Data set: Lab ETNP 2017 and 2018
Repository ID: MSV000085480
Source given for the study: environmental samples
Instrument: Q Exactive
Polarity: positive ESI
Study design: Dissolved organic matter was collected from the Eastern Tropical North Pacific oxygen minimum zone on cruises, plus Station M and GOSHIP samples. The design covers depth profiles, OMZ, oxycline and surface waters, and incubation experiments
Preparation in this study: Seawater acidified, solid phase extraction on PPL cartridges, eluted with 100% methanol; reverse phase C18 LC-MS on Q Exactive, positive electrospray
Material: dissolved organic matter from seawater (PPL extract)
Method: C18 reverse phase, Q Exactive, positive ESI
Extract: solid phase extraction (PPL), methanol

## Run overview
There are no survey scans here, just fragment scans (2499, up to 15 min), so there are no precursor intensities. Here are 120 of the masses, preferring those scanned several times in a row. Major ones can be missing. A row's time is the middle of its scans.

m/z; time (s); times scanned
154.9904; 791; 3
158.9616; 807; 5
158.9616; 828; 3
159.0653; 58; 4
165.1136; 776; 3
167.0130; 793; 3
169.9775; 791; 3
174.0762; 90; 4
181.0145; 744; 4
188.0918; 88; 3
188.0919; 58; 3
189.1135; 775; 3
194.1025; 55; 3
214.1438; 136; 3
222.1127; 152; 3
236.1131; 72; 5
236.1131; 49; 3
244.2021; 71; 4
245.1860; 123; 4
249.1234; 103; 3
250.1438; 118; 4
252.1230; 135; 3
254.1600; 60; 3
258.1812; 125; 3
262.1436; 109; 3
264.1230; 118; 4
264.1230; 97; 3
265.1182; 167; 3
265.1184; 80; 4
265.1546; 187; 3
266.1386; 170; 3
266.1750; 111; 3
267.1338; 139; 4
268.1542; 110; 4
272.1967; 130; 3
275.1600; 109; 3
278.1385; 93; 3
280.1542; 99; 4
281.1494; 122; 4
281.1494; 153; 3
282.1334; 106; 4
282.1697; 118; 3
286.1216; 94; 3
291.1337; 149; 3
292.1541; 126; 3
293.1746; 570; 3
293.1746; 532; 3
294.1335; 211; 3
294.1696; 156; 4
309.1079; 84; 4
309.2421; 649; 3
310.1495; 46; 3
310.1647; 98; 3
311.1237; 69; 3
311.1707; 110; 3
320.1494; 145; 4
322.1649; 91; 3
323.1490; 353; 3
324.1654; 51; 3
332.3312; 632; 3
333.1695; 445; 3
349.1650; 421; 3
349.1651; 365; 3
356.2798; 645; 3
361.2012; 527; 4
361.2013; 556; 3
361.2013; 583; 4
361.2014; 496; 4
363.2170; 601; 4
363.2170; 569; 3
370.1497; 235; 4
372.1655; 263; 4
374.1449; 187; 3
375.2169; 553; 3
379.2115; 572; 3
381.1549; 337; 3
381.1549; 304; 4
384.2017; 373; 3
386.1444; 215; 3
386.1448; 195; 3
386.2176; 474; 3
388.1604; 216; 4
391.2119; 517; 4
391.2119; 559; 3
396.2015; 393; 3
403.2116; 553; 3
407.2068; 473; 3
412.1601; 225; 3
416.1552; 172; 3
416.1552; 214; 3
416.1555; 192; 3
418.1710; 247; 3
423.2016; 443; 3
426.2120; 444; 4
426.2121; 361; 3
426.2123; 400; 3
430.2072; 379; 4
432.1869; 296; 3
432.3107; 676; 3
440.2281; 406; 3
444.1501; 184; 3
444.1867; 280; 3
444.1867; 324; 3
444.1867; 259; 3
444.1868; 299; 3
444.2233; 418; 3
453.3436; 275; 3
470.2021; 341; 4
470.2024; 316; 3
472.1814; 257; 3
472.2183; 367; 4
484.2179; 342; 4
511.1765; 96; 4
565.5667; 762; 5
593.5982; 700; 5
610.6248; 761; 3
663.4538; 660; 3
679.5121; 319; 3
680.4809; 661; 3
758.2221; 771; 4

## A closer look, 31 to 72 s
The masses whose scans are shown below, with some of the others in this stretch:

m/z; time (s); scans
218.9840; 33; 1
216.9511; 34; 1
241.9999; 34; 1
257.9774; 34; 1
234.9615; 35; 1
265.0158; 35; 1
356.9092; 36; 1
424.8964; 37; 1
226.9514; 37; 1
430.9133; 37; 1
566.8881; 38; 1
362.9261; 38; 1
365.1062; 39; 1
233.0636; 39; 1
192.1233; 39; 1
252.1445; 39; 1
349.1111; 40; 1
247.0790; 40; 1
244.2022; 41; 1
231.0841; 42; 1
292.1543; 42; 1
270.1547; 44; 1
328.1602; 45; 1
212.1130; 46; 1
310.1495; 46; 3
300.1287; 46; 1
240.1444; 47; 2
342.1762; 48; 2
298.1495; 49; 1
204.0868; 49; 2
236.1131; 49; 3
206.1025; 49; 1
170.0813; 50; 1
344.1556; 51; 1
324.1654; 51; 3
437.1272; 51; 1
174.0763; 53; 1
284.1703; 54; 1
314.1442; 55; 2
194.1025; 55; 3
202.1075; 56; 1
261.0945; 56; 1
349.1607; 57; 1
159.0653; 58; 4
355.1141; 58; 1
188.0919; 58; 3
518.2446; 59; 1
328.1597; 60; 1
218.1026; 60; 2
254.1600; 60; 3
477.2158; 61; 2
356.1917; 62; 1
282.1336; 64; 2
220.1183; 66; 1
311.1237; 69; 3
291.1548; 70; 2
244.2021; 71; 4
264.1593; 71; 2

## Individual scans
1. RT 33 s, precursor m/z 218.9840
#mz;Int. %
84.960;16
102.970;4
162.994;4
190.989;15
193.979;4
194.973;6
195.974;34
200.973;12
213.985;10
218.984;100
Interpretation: Reads as inorganic or metal-containing ion.

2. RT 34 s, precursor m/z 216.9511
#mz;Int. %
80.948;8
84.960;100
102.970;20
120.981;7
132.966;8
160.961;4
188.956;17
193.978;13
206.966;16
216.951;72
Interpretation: Reads as inorganic or metal-containing ion.

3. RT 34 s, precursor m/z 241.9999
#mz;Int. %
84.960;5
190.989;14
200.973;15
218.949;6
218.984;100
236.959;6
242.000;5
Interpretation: Reads as inorganic or metal-containing ion.

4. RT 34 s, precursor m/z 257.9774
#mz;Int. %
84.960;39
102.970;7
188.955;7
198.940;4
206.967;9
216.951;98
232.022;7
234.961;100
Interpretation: Reads as inorganic or metal-containing ion.

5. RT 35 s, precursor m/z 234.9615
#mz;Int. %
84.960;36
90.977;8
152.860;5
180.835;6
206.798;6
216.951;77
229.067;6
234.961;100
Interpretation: Reads as inorganic or metal-containing ion.

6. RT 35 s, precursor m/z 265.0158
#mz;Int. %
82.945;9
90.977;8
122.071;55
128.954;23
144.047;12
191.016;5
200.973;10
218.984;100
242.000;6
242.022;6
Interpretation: Reads as inorganic or metal-containing ion.

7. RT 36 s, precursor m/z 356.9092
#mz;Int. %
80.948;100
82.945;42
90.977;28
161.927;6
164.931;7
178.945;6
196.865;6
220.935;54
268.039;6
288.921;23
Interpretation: Reads as inorganic or metal-containing ion.

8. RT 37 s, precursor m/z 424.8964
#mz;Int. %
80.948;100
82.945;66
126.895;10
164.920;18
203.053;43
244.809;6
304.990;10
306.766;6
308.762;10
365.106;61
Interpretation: Reads as inorganic or metal-containing ion.

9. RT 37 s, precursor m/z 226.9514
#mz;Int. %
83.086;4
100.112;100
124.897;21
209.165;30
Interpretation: Reads as salt cluster ion. A better scan would help confirm this.

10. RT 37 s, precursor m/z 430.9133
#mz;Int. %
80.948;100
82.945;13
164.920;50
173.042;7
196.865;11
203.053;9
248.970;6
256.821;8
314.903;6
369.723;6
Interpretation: Reads as salt cluster ion.

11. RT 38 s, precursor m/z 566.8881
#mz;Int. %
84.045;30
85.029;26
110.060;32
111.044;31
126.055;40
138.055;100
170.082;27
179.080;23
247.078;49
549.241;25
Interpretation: Reads as salt cluster ion. A better scan would help confirm this.

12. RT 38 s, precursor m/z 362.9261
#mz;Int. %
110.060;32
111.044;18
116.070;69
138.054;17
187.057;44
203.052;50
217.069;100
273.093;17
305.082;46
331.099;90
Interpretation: Reads as salt cluster ion. A better scan would help confirm this.

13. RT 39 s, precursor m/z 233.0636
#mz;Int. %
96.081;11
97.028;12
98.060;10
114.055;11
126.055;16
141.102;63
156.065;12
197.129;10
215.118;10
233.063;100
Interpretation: Fragments with one fitting formula: 126.055 C6H8NO2+, 114.055 C5H8NO2+, 98.060 C5H8NO+, 97.028 C5H5O2+. No confident formula. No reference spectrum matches.

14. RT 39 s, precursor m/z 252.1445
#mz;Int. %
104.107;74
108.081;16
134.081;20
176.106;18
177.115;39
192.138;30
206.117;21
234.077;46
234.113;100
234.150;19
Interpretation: Ion formula probably C10H22NO6+. A better scan would help confirm this.

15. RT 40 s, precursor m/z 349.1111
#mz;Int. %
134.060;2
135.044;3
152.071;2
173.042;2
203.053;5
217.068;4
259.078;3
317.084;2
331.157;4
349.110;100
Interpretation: Ion formula probably C12H22NaO10+. Likely class: Organooxygen compounds.
Peak formulas, by exact mass:
  349.110: C12H22NaO10+ precursor
  317.084: C11H18NaO9+ (loss of CH4O)
  259.078: C9H16NaO7+ (loss of C3H6O3)
  217.068: C7H14NaO6+ (loss of C5H8O4)
  203.053: C6H12NaO6+ (loss of C6H10O4)
  173.042: C5H10NaO5+ (loss of C7H12O5)
  135.044: C8H7O2+
Structure candidates for C12H22O10 [M+Na]+, most likely first:
  Neohesperidose, CC1OC(OC2C(O)OC(CO)C(O)C2O)C(O)C(O)C1O: 0.19
  CC1OC(OC2OC(CO)C(O)C(O)C2O)C(O)C(O)C1O: 0.04
  beta-Glcp-(1->3)-Fucp, CC1OC(O)C(O)C(OC2OC(CO)C(O)C(O)C2O)C1O: 0.04
  other: 0.73

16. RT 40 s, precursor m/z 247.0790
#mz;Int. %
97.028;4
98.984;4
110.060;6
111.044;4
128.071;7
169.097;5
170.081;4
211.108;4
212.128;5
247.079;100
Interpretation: Fragments with one fitting formula: 170.081 C8H12NO3+, 128.071 C6H10NO2+, 111.044 C6H7O2+, 110.060 C6H8NO+, 97.028 C5H5O2+. No confident formula. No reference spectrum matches.

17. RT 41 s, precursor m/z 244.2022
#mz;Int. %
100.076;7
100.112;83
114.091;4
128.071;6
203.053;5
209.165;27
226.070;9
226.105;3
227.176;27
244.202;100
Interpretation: Tentatively N'-(6-aminohexyl)hexanediamide, NCCCCCCNC(=O)CCCCC(N)=O (C12H25N3O2, [M+H]+).
Peak formulas, by exact mass:
  244.202: C12H26N3O2+ precursor
  227.176: C12H23N2O2+ (loss of NH3)
  209.165: C12H21N2O+ (loss of H2O + NH3)
  128.071: C6H10NO2+ (loss of C6H16N2)
  114.091: C6H12NO+ (loss of C6H14N2O)
  100.112: C6H14N+ (loss of C6H12N2O2)
  100.076: C5H10NO+ (loss of C7H16N2O)
Structure candidates for C12H25N3O2 [M+H]+, most likely first:
  N'-(6-aminohexyl)hexanediamide, NCCCCCCNC(=O)CCCCC(N)=O: 0.50
  other: 0.50

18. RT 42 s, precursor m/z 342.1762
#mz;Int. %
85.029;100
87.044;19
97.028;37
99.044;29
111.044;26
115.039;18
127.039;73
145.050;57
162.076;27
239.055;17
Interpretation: Ion formula probably C13H28NO9+. A better scan would help confirm this.
Peak formulas, by exact mass:
  162.076: C6H12NO4+ (loss of C7H16O5)
  145.050: C6H9O4+
  127.039: C6H7O3+
  115.039: C5H7O3+
  111.044: C6H7O2+
  99.044: C5H7O2+
  97.028: C5H5O2+
  87.044: C4H7O2+
  85.029: C4H5O2+

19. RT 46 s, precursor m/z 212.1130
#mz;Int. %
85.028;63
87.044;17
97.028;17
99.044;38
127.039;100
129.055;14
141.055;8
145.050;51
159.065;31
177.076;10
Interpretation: Ion C7H18NO6+, likely [M+NH4]+ of C7H14O6; structure open.
Peak formulas, by exact mass:
  177.076: C7H13O5+ (loss of H2O + NH3)
  159.065: C7H11O4+ (loss of 2 H2O + NH3)
  145.050: C6H9O4+
  141.055: C7H9O3+
  129.055: C6H9O3+
  127.039: C6H7O3+
  99.044: C5H7O2+
  97.028: C5H5O2+
  87.044: C4H7O2+
  85.028: C4H5O2+

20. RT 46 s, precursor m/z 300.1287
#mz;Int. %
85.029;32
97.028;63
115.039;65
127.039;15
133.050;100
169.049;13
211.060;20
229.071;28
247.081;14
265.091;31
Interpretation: Ion C10H22NO9+, likely [M+NH4]+ of C10H18O9; structure open.
Peak formulas, by exact mass:
  265.091: C10H17O8+ (loss of H2O + NH3)
  247.081: C10H15O7+ (loss of 2 H2O + NH3)
  229.071: C10H13O6+
  211.060: C10H11O5+
  169.049: C8H9O4+
  133.050: C5H9O4+ (loss of C5H13NO5)
  127.039: C6H7O3+
  115.039: C5H7O3+
  97.028: C5H5O2+
  85.029: C4H5O2+

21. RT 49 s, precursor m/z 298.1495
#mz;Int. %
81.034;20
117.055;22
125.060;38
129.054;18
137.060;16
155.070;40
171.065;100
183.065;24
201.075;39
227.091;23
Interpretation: Ion C11H24NO8+, likely [M+NH4]+ of C11H20O8; structure open.
Peak formulas, by exact mass:
  227.091: C11H15O5+
  201.075: C9H13O5+
  183.065: C9H11O4+
  171.065: C8H11O4+
  155.070: C8H11O3+
  137.060: C8H9O2+
  129.054: C6H9O3+
  125.060: C7H9O2+
  117.055: C5H9O3+ (loss of C6H15NO5)
  81.034: C5H5O+

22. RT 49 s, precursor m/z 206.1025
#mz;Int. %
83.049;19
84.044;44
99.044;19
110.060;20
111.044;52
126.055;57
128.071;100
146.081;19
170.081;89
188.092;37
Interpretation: Ion C8H16NO5+, likely [M+H]+ of C8H15NO5; structure open.
Peak formulas, by exact mass:
  188.092: C8H14NO4+ (loss of H2O)
  170.081: C8H12NO3+ (loss of 2 H2O)
  146.081: C6H12NO3+ (loss of C2H4O2)
  128.071: C6H10NO2+ (loss of C2H6O3)
  126.055: C6H8NO2+
  111.044: C6H7O2+
  110.060: C6H8NO+
  99.044: C5H7O2+ (loss of C3H9NO3)
  84.044: C4H6NO+ (loss of C4H10O4)
  83.049: C5H7O+ (loss of C3H9NO4)

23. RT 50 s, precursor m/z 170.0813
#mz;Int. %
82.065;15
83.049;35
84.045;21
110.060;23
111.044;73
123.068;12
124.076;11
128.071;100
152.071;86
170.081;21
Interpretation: Comes out with scan 22, and the two masses fit one molecule, C8H15NO5, as [M+H]+ there and [M+H-2H2O]+ here. The ion is then C8H12NO3+.
Peak formulas, by exact mass:
  170.081: C8H12NO3+ precursor
  152.071: C8H10NO2+ (loss of H2O)
  128.071: C6H10NO2+ (loss of C2H2O)
  124.076: C7H10NO+ (loss of CH2O2)
  123.068: C7H9NO+•
  111.044: C6H7O2+ (loss of C2H5NO)
  110.060: C6H8NO+ (loss of C2H4O2)
  84.045: C4H6NO+ (loss of C4H6O2)
  83.049: C5H7O+ (loss of C3H5NO2)
  82.065: C5H8N+ (loss of C3H4O3)

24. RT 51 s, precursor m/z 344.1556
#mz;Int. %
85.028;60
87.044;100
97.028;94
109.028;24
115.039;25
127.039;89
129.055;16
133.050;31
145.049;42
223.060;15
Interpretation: Ion C12H26NO10+, likely [M+NH4]+ of C12H22O10; structure open. Likely class: Organooxygen compounds.
Peak formulas, by exact mass:
  145.049: C6H9O4+
  133.050: C5H9O4+
  129.055: C6H9O3+
  127.039: C6H7O3+
  115.039: C5H7O3+
  109.028: C6H5O2+
  97.028: C5H5O2+
  87.044: C4H7O2+
  85.028: C4H5O2+

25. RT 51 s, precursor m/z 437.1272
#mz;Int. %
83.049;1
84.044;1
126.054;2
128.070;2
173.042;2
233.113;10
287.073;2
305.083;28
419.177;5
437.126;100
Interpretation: Fragments with one fitting formula: 128.070 C6H10NO2+, 84.044 C4H6NO+, 83.049 C5H7O+. No confident formula. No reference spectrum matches.

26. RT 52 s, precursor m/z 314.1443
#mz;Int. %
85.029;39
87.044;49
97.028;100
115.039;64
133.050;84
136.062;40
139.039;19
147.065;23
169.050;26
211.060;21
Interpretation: Ion C11H24NO9+, likely [M+NH4]+ of C11H20O9; structure open. Likely class: Organooxygen compounds.
Peak formulas, by exact mass:
  211.060: C10H11O5+
  169.050: C8H9O4+
  147.065: C6H11O4+ (loss of C5H13NO5)
  139.039: C7H7O3+
  133.050: C5H9O4+ (loss of C6H15NO5)
  115.039: C5H7O3+
  97.028: C5H5O2+
  87.044: C4H7O2+
  85.029: C4H5O2+

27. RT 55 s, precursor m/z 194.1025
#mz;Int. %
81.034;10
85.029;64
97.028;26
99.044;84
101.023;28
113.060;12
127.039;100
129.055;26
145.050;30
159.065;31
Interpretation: Ion C7H16NO5+, likely [M+NH4]+ of C7H12O5; structure open.
Peak formulas, by exact mass:
  159.065: C7H11O4+ (loss of H2O + NH3)
  145.050: C6H9O4+
  129.055: C6H9O3+
  127.039: C6H7O3+
  113.060: C6H9O2+
  101.023: C4H5O3+
  99.044: C5H7O2+
  97.028: C5H5O2+
  85.029: C4H5O2+
  81.034: C5H5O+

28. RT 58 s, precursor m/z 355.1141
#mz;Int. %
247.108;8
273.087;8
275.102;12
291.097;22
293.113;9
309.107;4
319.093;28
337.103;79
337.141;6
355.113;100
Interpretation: Ion C15H19N2O8+, likely [M+H]+ of C15H18N2O8; structure open.
Peak formulas, by exact mass:
  355.113: C15H19N2O8+ precursor
  337.103: C15H17N2O7+ (loss of H2O)
  319.093: C15H15N2O6+ (loss of 2 H2O)
  309.107: C14H17N2O6+ (loss of CH2O2)
  293.113: C14H17N2O5+ (loss of CH2O3)
  291.097: C14H15N2O5+ (loss of CH2O2 + H2O)
  275.102: C14H15N2O4+ (loss of CH4O4)
  273.087: C14H13N2O4+
  247.108: C13H15N2O3+ (loss of C2H4O5)
Structure candidates for C15H18N2O8 [M+H]+, most likely first:
  O=C(O)CCCC(NC=CC1=CC(C(=O)O)=NC(C(=O)O)C1)C(=O)O (in silico): 0.08
  Nc1c(CC(=O)O)c(N)c(CC(=O)O)c(CC(=O)O)c1CCC(=O)O: 0.04
  Nc1c(CCC(=O)O)c(CC(=O)O)c(N)c(CC(=O)O)c1CC(=O)O: 0.03
  other: 0.85

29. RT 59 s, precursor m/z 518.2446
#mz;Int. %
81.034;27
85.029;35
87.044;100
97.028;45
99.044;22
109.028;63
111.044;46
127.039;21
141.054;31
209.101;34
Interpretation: Ion C20H40NO14+, likely [M+NH4]+ of C20H36O14; structure open. Likely class: Organooxygen compounds.
Peak formulas, by exact mass:
  141.054: C7H9O3+
  127.039: C6H7O3+
  111.044: C6H7O2+
  109.028: C6H5O2+
  99.044: C5H7O2+
  97.028: C5H5O2+
  87.044: C4H7O2+
  85.029: C4H5O2+
  81.034: C5H5O+

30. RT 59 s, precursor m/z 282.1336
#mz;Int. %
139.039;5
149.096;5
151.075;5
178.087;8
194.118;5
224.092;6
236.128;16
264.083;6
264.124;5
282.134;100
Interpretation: Ion C14H20NO5+, likely [M+H]+ of C14H19NO5; structure open.
Peak formulas, by exact mass:
  282.134: C14H20NO5+ precursor
  264.124: C14H18NO4+ (loss of H2O)
  236.128: C13H18NO3+ (loss of CH2O2)
  224.092: C11H14NO4+ (loss of C3H6O)
  194.118: C11H16NO2+ (loss of C3H4O3)
  178.087: C10H12NO2+ (loss of C4H8O3)
  151.075: C9H11O2+ (loss of C5H9NO3)
  149.096: C10H13O+ (loss of C4H7NO4)
  139.039: C7H7O3+ (loss of C7H13NO2)
Structure candidates for C14H19NO5 [M+H]+, most likely first:
  CC(=O)CC(C)NC(Cc1ccc(O)c(O)c1)C(=O)O: 0.20
  CC(=O)C=CC=C(C)C1CNC(C(=O)O)C1CC(=O)O (in silico): 0.03
  other: 0.77

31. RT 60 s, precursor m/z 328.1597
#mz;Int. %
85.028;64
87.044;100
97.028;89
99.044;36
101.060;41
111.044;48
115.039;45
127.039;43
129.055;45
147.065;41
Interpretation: Ion C12H26NO9+, likely [M+NH4]+ of C12H22O9; structure open. Likely class: Organooxygen compounds.
Peak formulas, by exact mass:
  147.065: C6H11O4+ (loss of C6H15NO5)
  129.055: C6H9O3+
  127.039: C6H7O3+
  115.039: C5H7O3+
  111.044: C6H7O2+
  101.060: C5H9O2+
  99.044: C5H7O2+
  97.028: C5H5O2+
  87.044: C4H7O2+
  85.028: C4H5O2+

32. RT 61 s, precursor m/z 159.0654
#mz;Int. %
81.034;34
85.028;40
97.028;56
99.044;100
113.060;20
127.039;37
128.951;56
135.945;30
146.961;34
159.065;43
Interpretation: Elutes with scan 27, and together they fit one molecule, C7H12O5, as [M+NH4]+ there and [M+H-H2O]+ here. The ion is then C7H11O4+.
Peak formulas, by exact mass:
  159.065: C7H11O4+ precursor
  127.039: C6H7O3+ (loss of CH4O)
  113.060: C6H9O2+ (loss of CH2O2)
  99.044: C5H7O2+ (loss of C2H4O2)
  97.028: C5H5O2+ (loss of C2H6O2)
  85.028: C4H5O2+ (loss of C3H6O2)
  81.034: C5H5O+ (loss of C2H6O3)

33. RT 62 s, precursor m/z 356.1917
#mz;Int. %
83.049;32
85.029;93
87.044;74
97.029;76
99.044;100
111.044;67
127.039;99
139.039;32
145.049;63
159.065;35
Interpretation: Ion C14H30NO9+, likely [M+NH4]+ of C14H26O9; structure open.
Peak formulas, by exact mass:
  159.065: C7H11O4+
  145.049: C6H9O4+
  139.039: C7H7O3+
  127.039: C6H7O3+
  111.044: C6H7O2+
  99.044: C5H7O2+
  97.029: C5H5O2+
  87.044: C4H7O2+
  85.029: C4H5O2+
  83.049: C5H7O+

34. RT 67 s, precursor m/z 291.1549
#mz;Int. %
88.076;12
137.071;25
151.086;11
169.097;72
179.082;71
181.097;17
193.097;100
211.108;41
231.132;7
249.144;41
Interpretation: Ion C12H23N2O6+, likely [M+H]+ of C12H22N2O6; structure open.
Peak formulas, by exact mass:
  249.144: C10H21N2O5+ (loss of C2H2O)
  211.108: C10H15N2O3+
  193.097: C10H13N2O2+
  181.097: C9H13N2O2+
  179.082: C9H11N2O2+
  169.097: C8H13N2O2+ (loss of C4H10O4)
  151.086: C8H11N2O+
  137.071: C7H9N2O+
  88.076: C4H10NO+

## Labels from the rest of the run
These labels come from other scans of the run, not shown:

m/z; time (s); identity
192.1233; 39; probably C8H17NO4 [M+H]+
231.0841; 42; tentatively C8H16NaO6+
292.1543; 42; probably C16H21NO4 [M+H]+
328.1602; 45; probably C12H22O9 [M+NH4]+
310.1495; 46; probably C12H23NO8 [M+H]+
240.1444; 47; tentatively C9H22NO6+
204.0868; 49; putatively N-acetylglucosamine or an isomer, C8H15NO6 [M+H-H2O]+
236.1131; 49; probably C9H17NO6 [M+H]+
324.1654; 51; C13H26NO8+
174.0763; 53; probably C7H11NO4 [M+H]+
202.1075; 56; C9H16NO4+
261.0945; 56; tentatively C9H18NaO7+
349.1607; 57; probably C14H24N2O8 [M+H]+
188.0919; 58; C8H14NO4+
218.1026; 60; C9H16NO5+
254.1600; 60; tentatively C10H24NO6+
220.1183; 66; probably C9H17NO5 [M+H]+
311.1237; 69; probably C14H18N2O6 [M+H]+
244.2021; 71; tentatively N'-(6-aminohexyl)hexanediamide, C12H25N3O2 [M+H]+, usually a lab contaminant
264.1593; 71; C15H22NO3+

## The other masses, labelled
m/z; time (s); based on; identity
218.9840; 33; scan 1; probably an inorganic or metal-containing ion
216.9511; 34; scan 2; probably an inorganic or metal-containing ion
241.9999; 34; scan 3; probably an inorganic or metal-containing ion
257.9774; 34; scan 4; probably an inorganic or metal-containing ion
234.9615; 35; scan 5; probably an inorganic or metal-containing ion
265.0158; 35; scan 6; probably an inorganic or metal-containing ion
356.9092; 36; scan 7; probably an inorganic or metal-containing ion
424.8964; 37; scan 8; probably an inorganic or metal-containing ion
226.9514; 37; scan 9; probably a salt cluster ion
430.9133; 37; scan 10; probably a salt cluster ion
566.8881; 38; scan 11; probably a salt cluster ion
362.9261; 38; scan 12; probably a salt cluster ion
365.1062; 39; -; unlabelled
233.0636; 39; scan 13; unlabelled
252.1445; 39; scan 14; tentatively C10H22NO6+
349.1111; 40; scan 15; tentatively C12H22NaO10+
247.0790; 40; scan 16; unlabelled
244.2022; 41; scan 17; tentatively N'-(6-aminohexyl)hexanediamide, C12H25N3O2 [M+H]+, usually a lab contaminant
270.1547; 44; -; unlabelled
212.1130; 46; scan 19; probably C7H14O6 [M+NH4]+
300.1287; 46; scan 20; probably C10H18O9 [M+NH4]+
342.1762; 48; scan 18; tentatively C13H28NO9+
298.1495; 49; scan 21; probably C11H20O8 [M+NH4]+
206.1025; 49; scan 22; probably C8H15NO5 [M+H]+
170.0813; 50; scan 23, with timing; probably [M+H-2H2O]+ of the molecule that gives 206.1025 (C8H15NO5)
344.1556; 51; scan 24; probably C12H22O10 [M+NH4]+
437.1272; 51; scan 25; unlabelled
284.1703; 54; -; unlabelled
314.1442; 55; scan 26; probably C11H20O9 [M+NH4]+
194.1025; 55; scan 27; probably C7H12O5 [M+NH4]+
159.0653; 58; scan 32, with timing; probably [M+H-H2O]+ of the molecule that gives 194.1025 (C7H12O5)
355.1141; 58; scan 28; probably C15H18N2O8 [M+H]+
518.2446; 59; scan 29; probably C20H36O14 [M+NH4]+
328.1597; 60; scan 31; probably C12H22O9 [M+NH4]+
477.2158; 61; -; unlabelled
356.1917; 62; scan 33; probably C14H26O9 [M+NH4]+
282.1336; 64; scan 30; probably C14H19NO5 [M+H]+
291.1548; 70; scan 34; probably C12H22N2O6 [M+H]+

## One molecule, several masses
- At 49 s, 2 masses probably come from one molecule, C8H15NO5: 206.1025 [M+H]+ and 170.0813 [M+H-2H2O]+.
- At 55 s, 2 masses probably come from one molecule, C7H12O5: 194.1025 [M+NH4]+ and 159.0653 [M+H-H2O]+.